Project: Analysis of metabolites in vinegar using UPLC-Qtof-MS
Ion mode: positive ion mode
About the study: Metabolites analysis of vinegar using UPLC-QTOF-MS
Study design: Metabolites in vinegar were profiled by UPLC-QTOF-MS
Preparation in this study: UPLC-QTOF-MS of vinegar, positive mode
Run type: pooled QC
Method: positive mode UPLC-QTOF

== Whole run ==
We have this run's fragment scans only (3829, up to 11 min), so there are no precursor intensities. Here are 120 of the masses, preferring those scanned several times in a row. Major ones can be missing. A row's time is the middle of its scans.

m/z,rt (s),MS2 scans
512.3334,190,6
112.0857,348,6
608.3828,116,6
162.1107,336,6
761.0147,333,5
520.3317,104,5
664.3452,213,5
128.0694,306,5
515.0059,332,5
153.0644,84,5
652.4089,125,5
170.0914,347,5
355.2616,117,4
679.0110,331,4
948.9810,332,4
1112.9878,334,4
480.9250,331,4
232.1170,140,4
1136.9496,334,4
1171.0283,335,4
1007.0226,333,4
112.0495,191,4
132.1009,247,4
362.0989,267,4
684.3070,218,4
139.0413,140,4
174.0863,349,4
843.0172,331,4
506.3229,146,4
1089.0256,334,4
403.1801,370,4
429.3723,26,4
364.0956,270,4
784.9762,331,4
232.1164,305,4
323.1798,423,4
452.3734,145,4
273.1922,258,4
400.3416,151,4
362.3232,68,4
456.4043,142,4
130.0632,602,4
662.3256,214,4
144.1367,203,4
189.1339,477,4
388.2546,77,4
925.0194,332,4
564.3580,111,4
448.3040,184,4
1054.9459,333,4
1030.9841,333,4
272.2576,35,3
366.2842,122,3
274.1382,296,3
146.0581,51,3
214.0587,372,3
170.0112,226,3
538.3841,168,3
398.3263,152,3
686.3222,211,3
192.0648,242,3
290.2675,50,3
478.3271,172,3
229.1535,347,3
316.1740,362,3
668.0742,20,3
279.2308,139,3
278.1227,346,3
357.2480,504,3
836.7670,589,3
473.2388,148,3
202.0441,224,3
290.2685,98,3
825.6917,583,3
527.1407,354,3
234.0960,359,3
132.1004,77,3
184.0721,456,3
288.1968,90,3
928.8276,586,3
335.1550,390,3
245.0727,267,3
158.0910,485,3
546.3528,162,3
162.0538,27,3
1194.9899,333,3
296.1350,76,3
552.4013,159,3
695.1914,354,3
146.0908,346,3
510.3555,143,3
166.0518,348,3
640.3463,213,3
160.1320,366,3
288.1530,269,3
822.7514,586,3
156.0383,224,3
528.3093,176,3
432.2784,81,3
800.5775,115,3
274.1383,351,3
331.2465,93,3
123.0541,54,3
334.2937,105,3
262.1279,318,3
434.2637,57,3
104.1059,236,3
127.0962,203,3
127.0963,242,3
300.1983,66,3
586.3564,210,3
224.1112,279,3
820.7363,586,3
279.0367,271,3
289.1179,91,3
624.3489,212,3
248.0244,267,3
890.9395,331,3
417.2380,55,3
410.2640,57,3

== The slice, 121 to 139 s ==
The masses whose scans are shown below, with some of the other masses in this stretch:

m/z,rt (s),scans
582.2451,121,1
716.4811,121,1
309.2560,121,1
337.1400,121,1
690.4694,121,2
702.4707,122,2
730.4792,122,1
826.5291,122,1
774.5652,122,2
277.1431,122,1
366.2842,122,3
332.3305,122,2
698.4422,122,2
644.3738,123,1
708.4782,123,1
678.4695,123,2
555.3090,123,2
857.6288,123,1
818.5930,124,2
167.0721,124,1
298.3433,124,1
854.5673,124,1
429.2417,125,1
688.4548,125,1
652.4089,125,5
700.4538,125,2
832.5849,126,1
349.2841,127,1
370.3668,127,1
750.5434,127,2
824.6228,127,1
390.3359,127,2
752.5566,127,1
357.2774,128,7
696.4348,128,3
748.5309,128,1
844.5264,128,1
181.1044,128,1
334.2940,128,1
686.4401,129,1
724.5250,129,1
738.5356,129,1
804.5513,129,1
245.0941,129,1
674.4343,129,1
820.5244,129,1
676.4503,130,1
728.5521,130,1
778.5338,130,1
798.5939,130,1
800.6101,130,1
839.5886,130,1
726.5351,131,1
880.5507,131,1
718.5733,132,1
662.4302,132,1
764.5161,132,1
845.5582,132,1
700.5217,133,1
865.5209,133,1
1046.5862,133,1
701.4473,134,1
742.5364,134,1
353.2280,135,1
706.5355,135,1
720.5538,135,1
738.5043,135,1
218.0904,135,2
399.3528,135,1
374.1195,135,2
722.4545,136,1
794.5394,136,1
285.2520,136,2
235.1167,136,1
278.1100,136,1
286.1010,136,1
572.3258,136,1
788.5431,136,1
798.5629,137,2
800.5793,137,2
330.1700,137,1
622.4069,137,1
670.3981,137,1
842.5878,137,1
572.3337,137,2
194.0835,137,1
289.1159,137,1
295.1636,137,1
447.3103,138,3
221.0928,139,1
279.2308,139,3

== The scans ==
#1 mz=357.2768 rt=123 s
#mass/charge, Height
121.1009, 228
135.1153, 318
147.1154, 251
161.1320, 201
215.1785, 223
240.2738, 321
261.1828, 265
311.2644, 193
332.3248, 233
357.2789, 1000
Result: Best ion formula, uncertain: C24H37O2+.
Peaks: m/z 121.1009 C9H13+; m/z 135.1153 C10H15+; m/z 147.1154 C11H15+; m/z 161.1320 C12H17+; m/z 215.1785 C16H23+; m/z 261.1828 C17H25O2+ loss of C7H12; m/z 357.2789 C24H37O2+ precursor

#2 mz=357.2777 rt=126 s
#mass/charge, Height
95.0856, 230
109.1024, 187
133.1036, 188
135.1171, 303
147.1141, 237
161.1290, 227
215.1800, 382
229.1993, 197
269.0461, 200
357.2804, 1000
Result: Best ion formula, uncertain: C24H37O2+.

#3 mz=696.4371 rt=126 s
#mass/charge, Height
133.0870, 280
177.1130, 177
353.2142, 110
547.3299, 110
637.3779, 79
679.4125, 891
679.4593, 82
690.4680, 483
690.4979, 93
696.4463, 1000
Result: Precursor loses NH3 to 679.4125.

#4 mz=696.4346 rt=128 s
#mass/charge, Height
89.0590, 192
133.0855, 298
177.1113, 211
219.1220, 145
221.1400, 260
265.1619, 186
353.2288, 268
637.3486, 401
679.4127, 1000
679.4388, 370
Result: Best ion formula, uncertain: C30H66NO16+.
Peaks: m/z 89.0590 C4H9O2+; m/z 133.0855 C6H13O3+; m/z 177.1113 C8H17O4+; m/z 219.1220 C10H19O5+; m/z 265.1619 C12H25O6+; m/z 679.4127 C30H63O16+ loss of NH3

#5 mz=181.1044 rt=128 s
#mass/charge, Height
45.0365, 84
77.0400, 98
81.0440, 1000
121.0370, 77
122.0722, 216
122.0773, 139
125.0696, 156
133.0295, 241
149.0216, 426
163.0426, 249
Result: No annotation.

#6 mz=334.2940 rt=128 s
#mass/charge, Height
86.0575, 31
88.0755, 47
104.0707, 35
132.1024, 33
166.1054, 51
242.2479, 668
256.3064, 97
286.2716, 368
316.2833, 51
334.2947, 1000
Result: Likely formula C18H39NO4 ([M+H]+, ion C18H40NO4+).
Peaks: m/z 88.0755 C4H10NO+; m/z 104.0707 C4H10NO2+; m/z 132.1024 C6H14NO2+; m/z 166.1054 C6H16NO4+; m/z 242.2479 C15H32NO+ loss of C3H8O3; m/z 286.2716 C17H36NO2+ loss of CH4O2; m/z 316.2833 C18H38NO3+ loss of H2O; m/z 334.2947 C18H40NO4+ precursor
Structure candidates for C18H39NO4 [M+H]+, most likely first: CCCCCCCCCCCC[N+]([O-])(CCO)CCOCCO (in silico) 0.12; 3-[2,3-dihydroxypropyl(dodecyl)amino]propane-1,2-diol, CCCCCCCCCCCCN(CC(O)CO)CC(O)CO 0.11; other 0.77

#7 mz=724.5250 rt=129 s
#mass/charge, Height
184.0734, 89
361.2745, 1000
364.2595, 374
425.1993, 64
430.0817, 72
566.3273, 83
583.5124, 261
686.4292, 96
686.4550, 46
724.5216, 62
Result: Ion formula C41H75NO7P+; adduct and structure open. Class: Glycerophospholipids.
Peaks: m/z 361.2745 C23H37O3+; m/z 724.5216 C41H75NO7P+ precursor

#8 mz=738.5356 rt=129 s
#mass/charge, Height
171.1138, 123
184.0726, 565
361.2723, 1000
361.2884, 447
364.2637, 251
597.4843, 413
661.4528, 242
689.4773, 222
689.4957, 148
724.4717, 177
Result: Lipid: PC O-34:5 (C42H76NO7P, [M+H]+).
Peaks: m/z 184.0726 C5H15NO4P+; m/z 361.2723 C23H37O3+; m/z 661.4528 C39H66O6P+; m/z 689.4957 C41H70O6P+

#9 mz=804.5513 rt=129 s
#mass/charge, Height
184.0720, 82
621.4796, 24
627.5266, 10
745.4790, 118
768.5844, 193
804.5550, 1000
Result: Best ion formula, uncertain: C46H79NO8P+.
Peaks: m/z 184.0720 C5H15NO4P+; m/z 745.4790 C43H70O8P+ loss of C3H9N; m/z 804.5550 C46H79NO8P+ precursor

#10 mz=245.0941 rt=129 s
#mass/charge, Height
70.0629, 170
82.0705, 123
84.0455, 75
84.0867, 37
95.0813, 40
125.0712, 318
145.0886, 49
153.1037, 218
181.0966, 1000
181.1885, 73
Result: [M+H]+ of C10H16N2O3S; a weak lead is Cyclo(L-Pro-OMet), C[S+]([O-])CCC1NC(=O)C2CCCN2C1=O or something close to it. Class: Carboxylic acids and derivatives.
Peaks: m/z 84.0455 C4H6NO+; m/z 125.0712 C6H9N2O+; m/z 181.0966 C9H13N2O2+ loss of CH4OS

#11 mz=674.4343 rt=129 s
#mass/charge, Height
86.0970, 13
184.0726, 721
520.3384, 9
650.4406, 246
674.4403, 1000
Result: Probably PS O-29:3, C35H64NO9P, as [M+H]+.
Peaks: m/z 184.0726 C5H15NO4P+; m/z 674.4403 C35H65NO9P+ precursor

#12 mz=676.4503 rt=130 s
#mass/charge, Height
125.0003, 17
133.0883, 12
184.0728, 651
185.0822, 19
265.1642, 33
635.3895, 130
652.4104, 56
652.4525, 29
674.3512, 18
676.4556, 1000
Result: Likely formula C35H66NO9P ([M+H]+, ion C35H67NO9P+).
Peaks: m/z 265.1642 C12H25O6+; m/z 676.4556 C35H67NO9P+ precursor

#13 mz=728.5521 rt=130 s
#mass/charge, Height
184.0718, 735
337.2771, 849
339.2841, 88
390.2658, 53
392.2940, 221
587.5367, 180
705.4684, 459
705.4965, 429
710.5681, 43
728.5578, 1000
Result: Ion formula C41H79NO7P+; adduct and structure open.
Peaks: m/z 184.0718 C5H15NO4P+; m/z 587.5367 C39H71O3+; m/z 728.5578 C41H79NO7P+ precursor

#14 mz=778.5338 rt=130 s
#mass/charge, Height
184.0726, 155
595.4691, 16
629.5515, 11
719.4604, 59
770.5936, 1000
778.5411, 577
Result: Best ion formula, uncertain: C44H77NO8P+. Much of the strong signal is not assigned to this ion.

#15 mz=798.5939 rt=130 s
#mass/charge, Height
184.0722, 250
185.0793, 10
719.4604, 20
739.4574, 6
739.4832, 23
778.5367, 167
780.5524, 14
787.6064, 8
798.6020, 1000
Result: Best ion formula, uncertain: C45H85NO8P+.
Peaks: m/z 184.0722 C5H15NO4P+; m/z 798.6020 C45H85NO8P+ precursor

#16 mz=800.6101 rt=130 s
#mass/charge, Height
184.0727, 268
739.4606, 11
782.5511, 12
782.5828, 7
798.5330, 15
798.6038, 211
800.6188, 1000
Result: Best ion formula, uncertain: C45H87NO8P+. Class: Glycerophospholipids.

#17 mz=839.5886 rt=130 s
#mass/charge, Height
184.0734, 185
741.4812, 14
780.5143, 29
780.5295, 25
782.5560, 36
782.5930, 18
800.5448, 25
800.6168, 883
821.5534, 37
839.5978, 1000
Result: Best ion formula, uncertain: C46H84N2O9P+.

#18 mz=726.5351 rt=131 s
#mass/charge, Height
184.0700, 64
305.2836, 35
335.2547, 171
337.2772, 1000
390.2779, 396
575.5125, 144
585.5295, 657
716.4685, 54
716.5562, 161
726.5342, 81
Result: Ion formula C41H77NO7P+; adduct and structure open. Class: Glycerophospholipids.
Peaks: m/z 335.2547 C21H35O3+; m/z 575.5125 C34H72O4P+; m/z 726.5342 C41H77NO7P+ precursor

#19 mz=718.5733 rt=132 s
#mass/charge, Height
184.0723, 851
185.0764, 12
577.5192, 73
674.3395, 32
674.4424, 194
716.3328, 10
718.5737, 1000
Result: Level 3: PC O-32:1 | C40H80NO7P | [M+H]+.
Peaks: m/z 184.0723 C5H15NO4P+; m/z 577.5192 C37H69O4+; m/z 718.5737 C40H81NO7P+ precursor

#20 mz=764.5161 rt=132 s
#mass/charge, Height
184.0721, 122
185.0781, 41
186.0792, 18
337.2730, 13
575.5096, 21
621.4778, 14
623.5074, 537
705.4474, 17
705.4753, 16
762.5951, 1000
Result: Best ion formula, uncertain: C41H76NNaO8P+. Another ion of the same compound would help confirm this.

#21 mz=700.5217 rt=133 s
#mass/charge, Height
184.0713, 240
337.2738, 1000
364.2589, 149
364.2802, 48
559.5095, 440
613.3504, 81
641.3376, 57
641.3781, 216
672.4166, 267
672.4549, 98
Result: Ion formula C39H75NO7P+; adduct and structure open. Class: Glycerophospholipids.
Peaks: m/z 184.0713 C5H15NO4P+; m/z 337.2738 C21H37O3+; m/z 559.5095 C37H67O3+

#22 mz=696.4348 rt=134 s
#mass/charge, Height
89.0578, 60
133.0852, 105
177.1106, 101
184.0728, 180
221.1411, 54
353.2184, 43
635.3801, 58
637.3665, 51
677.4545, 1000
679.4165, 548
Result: Best ion formula, uncertain: C30H66NO16+. A better scan would help confirm this.

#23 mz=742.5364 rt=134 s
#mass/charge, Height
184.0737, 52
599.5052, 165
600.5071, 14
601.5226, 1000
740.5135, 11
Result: Ion formula C39H78NNaO8P+; adduct and structure open. Another ion of the same compound would help confirm this.

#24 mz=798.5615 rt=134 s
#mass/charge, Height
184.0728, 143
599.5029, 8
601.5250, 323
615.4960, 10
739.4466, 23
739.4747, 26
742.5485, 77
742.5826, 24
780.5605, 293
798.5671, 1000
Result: Tentatively the lipid PC 36:4;O (C44H80NO9P, [M+H]+).

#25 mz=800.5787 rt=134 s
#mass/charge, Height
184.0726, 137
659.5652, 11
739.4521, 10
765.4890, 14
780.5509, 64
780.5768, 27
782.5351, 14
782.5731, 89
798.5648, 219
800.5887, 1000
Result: Precursor loses H2O to 782.5731, HF to 780.5768.

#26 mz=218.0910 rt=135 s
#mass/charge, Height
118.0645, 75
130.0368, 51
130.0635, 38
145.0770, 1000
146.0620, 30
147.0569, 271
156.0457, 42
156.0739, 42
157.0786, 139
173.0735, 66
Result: Ion formula C11H12N3O2+; adduct and structure open. Another ion of the same compound would help confirm this.
Peaks: m/z 118.0645 C8H8N+; m/z 145.0770 C9H9N2+ loss of C2H3NO2

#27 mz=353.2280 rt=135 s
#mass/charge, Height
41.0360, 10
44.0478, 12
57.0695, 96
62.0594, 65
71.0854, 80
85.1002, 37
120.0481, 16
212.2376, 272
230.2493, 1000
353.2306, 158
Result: Fragments with one fitting formula: 71.0854 C5H11+, 62.0594 C2H8NO+, 57.0695 C4H9+.

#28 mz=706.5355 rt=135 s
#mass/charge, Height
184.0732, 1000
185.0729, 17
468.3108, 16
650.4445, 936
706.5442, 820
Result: Probably PC 30:0, C38H76NO8P, as [M+H]+.

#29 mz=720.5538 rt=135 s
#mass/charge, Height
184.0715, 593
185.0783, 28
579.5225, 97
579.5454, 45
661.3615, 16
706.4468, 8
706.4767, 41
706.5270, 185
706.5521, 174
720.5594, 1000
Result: phosphatidylcholine; PC 31:0; C39H78NO8P; [M+H]+.
Peaks: m/z 184.0715 C5H15NO4P+; m/z 185.0783 C9H13O4+; m/z 706.5270 C38H77NO8P+ loss of CH2

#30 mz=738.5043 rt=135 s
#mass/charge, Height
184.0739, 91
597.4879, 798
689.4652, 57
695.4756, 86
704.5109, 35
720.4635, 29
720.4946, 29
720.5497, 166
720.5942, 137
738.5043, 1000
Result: Best ion formula, uncertain: C41H73NO8P+. Class: Glycerophospholipids.
Peaks: m/z 597.4879 C39H65O4+; m/z 738.5043 C41H73NO8P+ precursor

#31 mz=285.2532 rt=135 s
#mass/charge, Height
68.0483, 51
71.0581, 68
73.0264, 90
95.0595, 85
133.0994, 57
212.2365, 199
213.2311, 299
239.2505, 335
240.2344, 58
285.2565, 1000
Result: Precursor loses CH3NO to 240.2344, CH2O2 to 239.2505. Fragments with one fitting formula: 73.0264 C3H5O2+.

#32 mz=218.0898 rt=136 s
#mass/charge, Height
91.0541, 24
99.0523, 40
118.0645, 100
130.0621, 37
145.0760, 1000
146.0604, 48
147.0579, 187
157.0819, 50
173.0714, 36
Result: Likely formula C11H11N3O2 ([M+H]+, ion C11H12N3O2+).
Peaks: m/z 118.0645 C8H8N+; m/z 145.0760 C9H9N2+ loss of C2H3NO2; m/z 146.0604 C9H8NO+ loss of C2H4N2O

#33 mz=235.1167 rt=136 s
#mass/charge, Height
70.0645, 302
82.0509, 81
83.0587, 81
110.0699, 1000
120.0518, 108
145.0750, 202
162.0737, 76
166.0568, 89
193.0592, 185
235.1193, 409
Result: Comes out with scan 32, and together they fit one molecule, C11H11N3O2, as [M+H]+ there and [M+NH4]+ here. So this ion is probably C11H15N4O2+.
Peaks: m/z 70.0645 C4H8N+; m/z 83.0587 C4H7N2+; m/z 110.0699 C5H8N3+; m/z 145.0750 C9H9N2+ loss of C2H6N2O2; m/z 235.1193 C11H15N4O2+ precursor

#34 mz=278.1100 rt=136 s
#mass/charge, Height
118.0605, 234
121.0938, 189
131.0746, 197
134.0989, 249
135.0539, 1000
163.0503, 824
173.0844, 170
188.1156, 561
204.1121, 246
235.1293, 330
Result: Precursor loses C2H2O3 to 204.1121.

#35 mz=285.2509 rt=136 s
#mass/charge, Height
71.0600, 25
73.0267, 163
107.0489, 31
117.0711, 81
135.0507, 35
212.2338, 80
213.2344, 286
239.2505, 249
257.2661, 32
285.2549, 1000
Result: Fragments with one fitting formula: 73.0267 C3H5O2+, 71.0600 C3H7N2+.

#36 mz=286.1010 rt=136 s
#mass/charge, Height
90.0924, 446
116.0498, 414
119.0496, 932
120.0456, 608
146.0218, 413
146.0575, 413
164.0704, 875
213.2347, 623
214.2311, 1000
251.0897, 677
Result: Fragments with one fitting formula: 90.0924 C4H12NO+.

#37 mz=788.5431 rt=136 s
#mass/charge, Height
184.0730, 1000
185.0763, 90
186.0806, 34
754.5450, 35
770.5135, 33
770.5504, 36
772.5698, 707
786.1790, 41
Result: Probably PS 36:2, C42H78NO10P, as [M+H]+.

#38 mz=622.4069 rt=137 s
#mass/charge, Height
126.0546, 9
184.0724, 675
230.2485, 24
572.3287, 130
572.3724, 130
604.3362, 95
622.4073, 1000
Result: Probably PC 23:1;O, C31H60NO9P, as [M+H]+.
Peaks: m/z 184.0724 C5H15NO4P+; m/z 622.4073 C31H61NO9P+ precursor

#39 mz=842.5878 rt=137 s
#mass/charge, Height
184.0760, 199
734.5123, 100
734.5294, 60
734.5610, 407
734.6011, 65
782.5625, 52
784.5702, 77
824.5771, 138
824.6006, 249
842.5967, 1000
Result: Best ion formula, uncertain: C46H85NO10P+.
Peaks: m/z 184.0760 C12H10NO+; m/z 782.5625 C44H81NO8P+ loss of C2H4O2; m/z 824.5771 C46H83NO9P+ loss of H2O; m/z 842.5967 C46H85NO10P+ precursor

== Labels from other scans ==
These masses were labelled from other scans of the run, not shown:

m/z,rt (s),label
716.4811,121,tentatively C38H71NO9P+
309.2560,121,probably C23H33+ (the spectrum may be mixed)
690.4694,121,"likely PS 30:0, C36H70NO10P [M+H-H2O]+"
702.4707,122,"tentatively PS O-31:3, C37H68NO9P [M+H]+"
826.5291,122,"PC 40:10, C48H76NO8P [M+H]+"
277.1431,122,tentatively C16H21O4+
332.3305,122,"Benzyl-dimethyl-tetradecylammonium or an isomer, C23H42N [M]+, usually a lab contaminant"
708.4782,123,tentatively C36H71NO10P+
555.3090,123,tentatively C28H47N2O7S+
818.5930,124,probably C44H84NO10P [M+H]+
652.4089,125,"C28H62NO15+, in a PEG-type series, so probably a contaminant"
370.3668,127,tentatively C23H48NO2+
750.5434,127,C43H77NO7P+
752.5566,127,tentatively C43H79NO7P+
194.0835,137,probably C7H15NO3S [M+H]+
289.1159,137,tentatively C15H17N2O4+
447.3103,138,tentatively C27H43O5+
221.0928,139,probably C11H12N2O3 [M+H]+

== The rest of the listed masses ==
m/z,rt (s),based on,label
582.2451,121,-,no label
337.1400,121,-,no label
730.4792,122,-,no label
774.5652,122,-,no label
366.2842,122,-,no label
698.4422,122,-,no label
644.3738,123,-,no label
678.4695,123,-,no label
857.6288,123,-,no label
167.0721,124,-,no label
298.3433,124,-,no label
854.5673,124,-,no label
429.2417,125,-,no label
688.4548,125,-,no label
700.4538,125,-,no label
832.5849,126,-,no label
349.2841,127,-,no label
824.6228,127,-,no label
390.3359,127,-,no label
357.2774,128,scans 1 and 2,tentatively C24H37O2+
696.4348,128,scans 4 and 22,"tentatively C30H66NO16+, in a PEG-type series, so probably a contaminant"
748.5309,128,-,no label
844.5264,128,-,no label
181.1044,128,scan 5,no label
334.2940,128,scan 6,probably C18H39NO4 [M+H]+
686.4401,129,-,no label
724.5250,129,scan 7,C41H75NO7P+
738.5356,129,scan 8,"PC O-34:5, C42H76NO7P [M+H]+"
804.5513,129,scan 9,tentatively C46H79NO8P+
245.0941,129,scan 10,"tentatively Cyclo(L-Pro-OMet) or an isomer, C10H16N2O3S [M+H]+"
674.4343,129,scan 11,"likely PS O-29:3, C35H64NO9P [M+H]+"
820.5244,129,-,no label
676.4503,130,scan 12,probably C35H66NO9P [M+H]+
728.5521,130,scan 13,C41H79NO7P+
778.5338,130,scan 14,tentatively C44H77NO8P+ (the spectrum may be mixed)
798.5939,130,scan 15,tentatively C45H85NO8P+
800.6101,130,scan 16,tentatively C45H87NO8P+
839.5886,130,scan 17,tentatively C46H84N2O9P+
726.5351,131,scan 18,C41H77NO7P+
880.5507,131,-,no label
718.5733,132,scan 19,"PC O-32:1, C40H80NO7P [M+H]+"
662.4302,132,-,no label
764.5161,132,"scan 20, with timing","tentatively C41H76NNaO8P+, though it may just be [M+2Na-H]+ of the molecule that gives 720.5538 (PC 31:0)"
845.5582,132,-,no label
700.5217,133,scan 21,C39H75NO7P+
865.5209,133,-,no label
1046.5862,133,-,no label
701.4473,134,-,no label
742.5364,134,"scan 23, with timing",probably [M+Na]+ of the molecule that gives 720.5538 (PC 31:0)
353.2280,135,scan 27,no label
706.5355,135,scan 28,"likely PC 30:0, C38H76NO8P [M+H]+"
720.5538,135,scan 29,"PC 31:0, C39H78NO8P [M+H]+"
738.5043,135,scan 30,tentatively C41H73NO8P+
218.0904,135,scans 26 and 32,probably C11H11N3O2 [M+H]+
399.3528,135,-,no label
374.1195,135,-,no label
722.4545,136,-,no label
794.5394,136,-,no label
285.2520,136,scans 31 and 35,no label
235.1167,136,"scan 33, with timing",probably [M+NH4]+ of the molecule that gives 218.0904 (C11H11N3O2)
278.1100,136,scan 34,no label
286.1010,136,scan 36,no label
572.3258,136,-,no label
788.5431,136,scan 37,"likely PS 36:2, C42H78NO10P [M+H]+"
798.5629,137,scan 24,"tentatively PC 36:4;O, C44H80NO9P [M+H]+"
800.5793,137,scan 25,no label
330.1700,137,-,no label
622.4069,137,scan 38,"likely PC 23:1;O, C31H60NO9P [M+H]+"
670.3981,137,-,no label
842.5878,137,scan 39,tentatively C46H85NO10P+
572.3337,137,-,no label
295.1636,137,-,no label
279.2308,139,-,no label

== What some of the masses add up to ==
- At 135 s, 2 masses probably come from one molecule, PC 31:0 (C39H78NO8P): 720.5538 [M+H]+ and 742.5364 [M+Na]+.
- At 135 s, 2 masses probably come from one molecule, C11H11N3O2: 218.0904 [M+H]+ and 235.1167 [M+NH4]+.